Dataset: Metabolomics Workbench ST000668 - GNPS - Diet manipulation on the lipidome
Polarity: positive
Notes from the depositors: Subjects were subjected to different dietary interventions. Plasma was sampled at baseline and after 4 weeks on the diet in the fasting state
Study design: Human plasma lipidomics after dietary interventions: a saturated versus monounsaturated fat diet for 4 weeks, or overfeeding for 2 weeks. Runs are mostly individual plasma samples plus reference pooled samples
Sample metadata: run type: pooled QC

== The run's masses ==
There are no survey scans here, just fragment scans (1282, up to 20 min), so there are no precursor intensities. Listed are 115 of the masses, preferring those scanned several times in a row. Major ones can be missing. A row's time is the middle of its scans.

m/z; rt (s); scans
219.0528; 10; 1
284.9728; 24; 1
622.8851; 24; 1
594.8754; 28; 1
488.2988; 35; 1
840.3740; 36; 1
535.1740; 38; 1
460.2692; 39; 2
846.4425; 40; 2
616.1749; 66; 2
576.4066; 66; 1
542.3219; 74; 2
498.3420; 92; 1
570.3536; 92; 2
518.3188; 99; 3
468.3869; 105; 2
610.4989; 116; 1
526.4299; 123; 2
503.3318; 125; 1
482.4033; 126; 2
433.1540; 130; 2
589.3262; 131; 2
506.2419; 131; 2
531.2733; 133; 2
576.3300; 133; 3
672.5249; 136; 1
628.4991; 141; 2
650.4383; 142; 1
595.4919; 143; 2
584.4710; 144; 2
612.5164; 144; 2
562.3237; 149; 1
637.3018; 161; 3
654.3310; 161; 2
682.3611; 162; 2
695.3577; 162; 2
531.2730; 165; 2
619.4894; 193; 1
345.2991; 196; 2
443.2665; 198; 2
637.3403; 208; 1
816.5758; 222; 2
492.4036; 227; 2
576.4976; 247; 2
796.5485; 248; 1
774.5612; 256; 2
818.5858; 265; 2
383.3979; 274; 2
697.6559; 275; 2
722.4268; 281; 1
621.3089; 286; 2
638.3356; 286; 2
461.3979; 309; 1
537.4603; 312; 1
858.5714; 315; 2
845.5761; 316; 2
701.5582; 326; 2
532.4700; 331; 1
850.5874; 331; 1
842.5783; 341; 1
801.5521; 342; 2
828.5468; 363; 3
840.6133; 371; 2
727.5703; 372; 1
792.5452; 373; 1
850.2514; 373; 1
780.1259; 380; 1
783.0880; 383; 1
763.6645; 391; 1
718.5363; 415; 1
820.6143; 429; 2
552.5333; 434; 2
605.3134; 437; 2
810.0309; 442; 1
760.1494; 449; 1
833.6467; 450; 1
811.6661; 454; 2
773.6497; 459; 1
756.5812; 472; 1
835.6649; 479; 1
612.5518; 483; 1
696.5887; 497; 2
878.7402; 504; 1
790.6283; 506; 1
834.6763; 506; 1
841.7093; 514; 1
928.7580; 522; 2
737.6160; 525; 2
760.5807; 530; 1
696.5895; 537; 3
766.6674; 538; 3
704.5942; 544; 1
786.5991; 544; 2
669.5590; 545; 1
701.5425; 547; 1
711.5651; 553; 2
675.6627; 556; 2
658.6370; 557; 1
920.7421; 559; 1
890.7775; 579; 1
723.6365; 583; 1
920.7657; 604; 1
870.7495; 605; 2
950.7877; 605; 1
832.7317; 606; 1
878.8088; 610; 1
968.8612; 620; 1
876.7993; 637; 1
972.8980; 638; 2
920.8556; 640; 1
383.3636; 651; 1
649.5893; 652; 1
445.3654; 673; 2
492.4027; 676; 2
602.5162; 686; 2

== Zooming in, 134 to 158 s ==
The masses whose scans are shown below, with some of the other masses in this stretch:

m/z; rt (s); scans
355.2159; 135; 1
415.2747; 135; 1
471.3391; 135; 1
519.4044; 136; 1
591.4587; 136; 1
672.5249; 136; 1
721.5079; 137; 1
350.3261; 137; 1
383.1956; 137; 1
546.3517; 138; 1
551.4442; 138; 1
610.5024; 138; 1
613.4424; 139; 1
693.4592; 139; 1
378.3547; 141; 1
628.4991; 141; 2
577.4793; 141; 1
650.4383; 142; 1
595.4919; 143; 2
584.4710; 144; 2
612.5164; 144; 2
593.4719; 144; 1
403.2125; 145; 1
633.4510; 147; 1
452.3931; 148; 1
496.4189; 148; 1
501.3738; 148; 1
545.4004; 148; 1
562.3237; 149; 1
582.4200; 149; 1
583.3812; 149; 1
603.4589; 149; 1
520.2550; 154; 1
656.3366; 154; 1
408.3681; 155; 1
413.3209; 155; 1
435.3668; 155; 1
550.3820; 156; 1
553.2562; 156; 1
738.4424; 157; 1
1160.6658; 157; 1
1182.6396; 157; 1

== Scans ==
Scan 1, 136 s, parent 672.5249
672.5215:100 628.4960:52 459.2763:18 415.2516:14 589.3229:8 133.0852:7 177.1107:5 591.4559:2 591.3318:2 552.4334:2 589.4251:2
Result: Best ion formula, uncertain: C34H74NO11+.

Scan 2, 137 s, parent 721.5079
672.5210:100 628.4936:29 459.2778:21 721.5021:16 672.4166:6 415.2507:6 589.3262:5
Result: Best ion formula, uncertain: C36H74NaO12+. Another ion of the same compound would help confirm this.

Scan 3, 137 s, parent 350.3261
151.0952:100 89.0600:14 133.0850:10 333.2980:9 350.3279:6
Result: [M+NH4]+ of C19H40O4; a weak lead is 2-[2-(2-tridecoxyethoxy)ethoxy]ethanol, CCCCCCCCCCCCCOCCOCCOCCO or something close to it. Class: Organooxygen compounds.
Peaks:
  m/z 350.3279 C19H44NO4+ (precursor)
  m/z 333.2980 C19H41O4+ (loss of NH3)
  m/z 151.0952 C6H15O4+

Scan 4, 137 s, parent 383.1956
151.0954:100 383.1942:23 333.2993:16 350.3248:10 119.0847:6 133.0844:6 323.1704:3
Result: Tentative formulas, best first: C22H27N2O4+, score 0.35.

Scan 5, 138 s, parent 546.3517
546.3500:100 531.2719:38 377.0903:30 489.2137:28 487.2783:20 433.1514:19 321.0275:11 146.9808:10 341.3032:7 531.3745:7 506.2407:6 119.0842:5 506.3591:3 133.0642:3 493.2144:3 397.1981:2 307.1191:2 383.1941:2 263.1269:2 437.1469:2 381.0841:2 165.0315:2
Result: Ion formula C26H54NNaO7P+; adduct and structure open. Much of the strong signal is not assigned to this ion.

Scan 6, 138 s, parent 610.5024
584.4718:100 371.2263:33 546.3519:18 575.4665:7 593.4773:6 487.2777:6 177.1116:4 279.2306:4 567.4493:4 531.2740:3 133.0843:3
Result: Ion C36H68NO6+, likely [M+NH4]+ of C36H64O6; structure open. Much of the strong signal is not assigned to this ion.

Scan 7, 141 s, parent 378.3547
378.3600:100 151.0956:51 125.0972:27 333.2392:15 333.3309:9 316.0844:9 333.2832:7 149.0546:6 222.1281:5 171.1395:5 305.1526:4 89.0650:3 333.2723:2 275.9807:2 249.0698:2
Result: Best ion formula, uncertain: C21H48NO4+. A better scan would help confirm this.
Peaks:
  m/z 378.3600 C21H48NO4+ (precursor)
  m/z 151.0956 C6H15O4+
  m/z 125.0972 C8H13O+
Candidates for C21H44O4 [M+NH4]+, with the chance of each:
  0.26 2-[2-(2-pentadecoxyethoxy)ethoxy]ethanol, CCCCCCCCCCCCCCCOCCOCCOCCO
  0.74 not listed

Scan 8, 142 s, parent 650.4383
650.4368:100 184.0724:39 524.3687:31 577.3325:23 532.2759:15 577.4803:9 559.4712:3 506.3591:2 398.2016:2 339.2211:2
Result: Likely the lipid PC 25:1;O (C33H64NO9P, [M+H]+).
Peaks:
  m/z 650.4368 C33H65NO9P+ (precursor)
  m/z 524.3687 C26H55NO7P+
  m/z 506.3591 C26H53NO6P+
  m/z 184.0724 C5H15NO4P+

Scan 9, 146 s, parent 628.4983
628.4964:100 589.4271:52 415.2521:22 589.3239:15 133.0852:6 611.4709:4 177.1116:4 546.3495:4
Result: Ion formula C32H70NO10+; adduct and structure open.

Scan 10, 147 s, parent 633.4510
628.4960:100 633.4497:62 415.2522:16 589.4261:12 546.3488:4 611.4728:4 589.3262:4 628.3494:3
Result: Best ion formula, uncertain: C32H66NaO10+. Another ion of the same compound would help confirm this. Much of the strong signal is not assigned to this ion.

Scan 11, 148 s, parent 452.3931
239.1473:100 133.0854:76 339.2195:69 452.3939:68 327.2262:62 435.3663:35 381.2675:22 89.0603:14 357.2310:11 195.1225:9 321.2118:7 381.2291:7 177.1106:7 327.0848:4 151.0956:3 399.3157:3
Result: Best ion formula, uncertain: C24H54NO6+.
Peaks:
  m/z 452.3939 C24H54NO6+ (precursor)
  m/z 435.3663 C24H51O6+ (loss of NH3)
  m/z 239.1473 C10H23O6+
  m/z 195.1225 C8H19O5+
Candidates for C24H50O6 [M+NH4]+, with the chance of each:
  0.32 CCCCCCCCCCCCCCOCCOCCOCCOCCOCCO
  0.68 not listed

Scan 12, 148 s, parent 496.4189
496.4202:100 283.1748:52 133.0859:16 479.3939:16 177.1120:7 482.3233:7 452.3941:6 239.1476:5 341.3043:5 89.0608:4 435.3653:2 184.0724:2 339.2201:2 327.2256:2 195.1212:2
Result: Ion C26H58NO7+, likely [M+NH4]+ of C26H54O7; structure open. Class: Organooxygen compounds.
Peaks:
  m/z 496.4202 C26H58NO7+ (precursor)
  m/z 479.3939 C26H55O7+ (loss of NH3)
  m/z 435.3653 C24H51O6+ (loss of C2H7NO)
  m/z 283.1748 C12H27O7+
  m/z 239.1476 C10H23O6+

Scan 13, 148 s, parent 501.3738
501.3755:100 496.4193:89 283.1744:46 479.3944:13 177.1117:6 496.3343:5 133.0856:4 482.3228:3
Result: Elutes with scan 12, and the two masses fit one molecule, C26H54O7, as [M+NH4]+ there and [M+Na]+ here. That would make the ion C26H54NaO7+.

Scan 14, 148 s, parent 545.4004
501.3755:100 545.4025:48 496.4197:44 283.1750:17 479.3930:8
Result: Best ion formula, uncertain: C28H58NaO8+. Another ion of the same compound would help confirm this.
Peaks:
  m/z 545.4025 C28H58NaO8+ (precursor)
  m/z 479.3930 C26H55O7+ (loss of C2H3NaO)
  m/z 283.1750 C12H27O7+

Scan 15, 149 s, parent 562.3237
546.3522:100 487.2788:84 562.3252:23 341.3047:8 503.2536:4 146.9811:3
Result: Best ion formula, uncertain: C26H54KNO7P+. Another ion of the same compound would help confirm this.

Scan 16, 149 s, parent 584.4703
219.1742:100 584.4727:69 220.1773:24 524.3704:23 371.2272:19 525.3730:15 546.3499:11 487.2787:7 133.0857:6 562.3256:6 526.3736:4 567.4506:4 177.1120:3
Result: Ion C30H66NO9+, likely [M+NH4]+ of C30H62O9; structure open. A better scan would help confirm this.
Peaks:
  m/z 584.4727 C30H66NO9+ (precursor)
  m/z 371.2272 C16H35O9+
  m/z 219.1742 C15H23O+
  m/z 133.0857 C6H13O3+
Candidates for C30H62O9 [M+NH4]+, with the chance of each:
  0.34 CCCCCCCCCCCCCCOCCOCCOCCOCCOCCOCCOCCOCCO
  0.04 CCCCCCCCCCCCC(C)OCCOCCOCCOCCOCCOCCOCCOCCO (in silico)
  0.62 not listed

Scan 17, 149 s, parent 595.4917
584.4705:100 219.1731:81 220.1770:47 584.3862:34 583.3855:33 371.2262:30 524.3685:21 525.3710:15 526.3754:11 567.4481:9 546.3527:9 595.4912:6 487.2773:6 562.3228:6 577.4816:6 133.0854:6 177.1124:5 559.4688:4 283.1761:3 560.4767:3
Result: Best ion formula, uncertain: C36H67O6+. Another ion of the same compound would help confirm this. Much of the strong signal is not assigned to this ion.

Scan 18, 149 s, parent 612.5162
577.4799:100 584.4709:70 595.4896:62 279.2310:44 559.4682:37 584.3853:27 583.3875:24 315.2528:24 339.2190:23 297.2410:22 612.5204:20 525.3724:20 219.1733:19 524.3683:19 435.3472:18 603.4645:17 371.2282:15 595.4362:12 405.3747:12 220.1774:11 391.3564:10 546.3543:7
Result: Ion C36H70NO6+, likely [M+NH4]+ of C36H66O6; structure open.
Peaks:
  m/z 612.5204 C36H70NO6+ (precursor)
  m/z 595.4896 C36H67O6+ (loss of NH3)
  m/z 577.4799 C36H65O5+ (loss of H2O + NH3)
  m/z 559.4682 C36H63O4+ (loss of 2 H2O + NH3)
  m/z 405.3747 C27H49O2+
  m/z 391.3564 C26H47O2+
  m/z 315.2528 C18H35O4+
  m/z 297.2410 C18H33O3+
  m/z 279.2310 C18H31O2+
  m/z 219.1733 C15H23O+

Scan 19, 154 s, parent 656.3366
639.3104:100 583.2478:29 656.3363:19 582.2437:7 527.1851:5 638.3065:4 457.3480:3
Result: Best ion formula, uncertain: C33H54NO8P2+. The selected precursor is its M+2 isotope peak.

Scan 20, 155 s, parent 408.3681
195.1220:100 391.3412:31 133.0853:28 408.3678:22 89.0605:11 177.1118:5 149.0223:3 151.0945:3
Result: [M+NH4]+ of C22H46O5; a weak lead is 2-[2-[2-(2-tetradecoxyethoxy)ethoxy]ethoxy]ethanol, CCCCCCCCCCCCCCOCCOCCOCCOCCO or something close to it. Class: Organooxygen compounds.
Peaks:
  m/z 408.3678 C22H50NO5+ (precursor)
  m/z 391.3412 C22H47O5+ (loss of NH3)
  m/z 195.1220 C8H19O5+

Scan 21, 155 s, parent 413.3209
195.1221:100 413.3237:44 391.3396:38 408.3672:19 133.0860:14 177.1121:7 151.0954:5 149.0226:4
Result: Comes out with scan 20, and together they fit one molecule, C22H46O5, as [M+NH4]+ there and [M+Na]+ here. So this ion is probably C22H46NaO5+.
Peaks:
  m/z 413.3237 C22H46NaO5+ (precursor)
  m/z 195.1221 C8H19O5+
  m/z 151.0954 C6H15O4+

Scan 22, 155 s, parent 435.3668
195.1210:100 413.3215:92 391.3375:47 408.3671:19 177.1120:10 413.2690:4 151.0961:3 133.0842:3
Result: Ion formula C24H51O6+; adduct and structure open. A better scan would help confirm this. Much of the strong signal is not assigned to this ion.

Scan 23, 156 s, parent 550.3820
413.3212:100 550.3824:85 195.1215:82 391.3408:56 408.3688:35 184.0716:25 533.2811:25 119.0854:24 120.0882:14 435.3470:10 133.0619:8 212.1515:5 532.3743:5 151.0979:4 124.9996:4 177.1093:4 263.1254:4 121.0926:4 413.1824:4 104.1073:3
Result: Ion formula C28H57NO7P+; adduct and structure open. A better scan would help confirm this.

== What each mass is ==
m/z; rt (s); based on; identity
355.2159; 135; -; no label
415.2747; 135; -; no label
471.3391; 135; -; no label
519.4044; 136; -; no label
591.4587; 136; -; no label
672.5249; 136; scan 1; tentatively C34H74NO11+
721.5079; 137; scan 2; tentatively C36H74NaO12+
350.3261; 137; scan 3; tentatively 2-[2-(2-tridecoxyethoxy)ethoxy]ethanol or an isomer, C19H40O4 [M+NH4]+, usually a lab contaminant
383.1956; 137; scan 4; no label
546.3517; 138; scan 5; probably C26H54NNaO7P+ (the spectrum may be mixed)
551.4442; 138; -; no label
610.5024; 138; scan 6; probably C36H64O6 [M+NH4]+ (the spectrum may be mixed)
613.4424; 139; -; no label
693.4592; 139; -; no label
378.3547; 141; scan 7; tentatively C21H48NO4+
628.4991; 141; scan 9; probably C32H70NO10+
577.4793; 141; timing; probably [M+H-H2O]+ of the molecule that gives 612.5164 (C36H66O6)
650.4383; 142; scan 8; likely PC 25:1;O, C33H64NO9P [M+H]+
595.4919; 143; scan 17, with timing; probably [M+H]+ of the molecule that gives 612.5164 (C36H66O6)
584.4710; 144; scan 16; probably C30H62O9 [M+NH4]+
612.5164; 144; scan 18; probably C36H66O6 [M+NH4]+
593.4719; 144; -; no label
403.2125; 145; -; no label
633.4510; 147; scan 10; tentatively C32H66NaO10+ (the spectrum may be mixed)
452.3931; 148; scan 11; tentatively C24H54NO6+
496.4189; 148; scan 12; probably C26H54O7 [M+NH4]+
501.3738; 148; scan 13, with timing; probably [M+Na]+ of the molecule that gives 496.4189 (C26H54O7)
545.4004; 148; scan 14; tentatively C28H58NaO8+
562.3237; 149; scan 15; tentatively C26H54KNO7P+
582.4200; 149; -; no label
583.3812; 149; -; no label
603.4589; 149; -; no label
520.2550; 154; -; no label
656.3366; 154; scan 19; perhaps an isotope peak of C33H54NO8P2+
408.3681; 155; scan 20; tentatively 2-[2-[2-(2-tetradecoxyethoxy)ethoxy]ethoxy]ethanol or an isomer, C22H46O5 [M+NH4]+, usually a lab contaminant
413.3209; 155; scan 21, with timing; probably [M+Na]+ of the molecule that gives 408.3681 (C22H46O5), usually a lab contaminant
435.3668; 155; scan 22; probably C24H51O6+ (the spectrum may be mixed)
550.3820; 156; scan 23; probably C28H57NO7P+
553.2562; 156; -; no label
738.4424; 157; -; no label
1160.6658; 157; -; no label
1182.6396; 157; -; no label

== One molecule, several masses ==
- At 144 s, 3 masses probably come from one molecule, C36H66O6: 612.5164 [M+NH4]+, 595.4919 [M+H]+ and 577.4793 [M+H-H2O]+.
- At 148 s, 2 masses probably come from one molecule, C26H54O7: 496.4189 [M+NH4]+ and 501.3738 [M+Na]+.
- At 155 s, 2 masses probably come from one molecule, tentatively 2-[2-[2-(2-tetradecoxyethoxy)ethoxy]ethoxy]ethanol or an isomer (C22H46O5), usually a lab contaminant: 408.3681 [M+NH4]+ and 413.3209 [M+Na]+.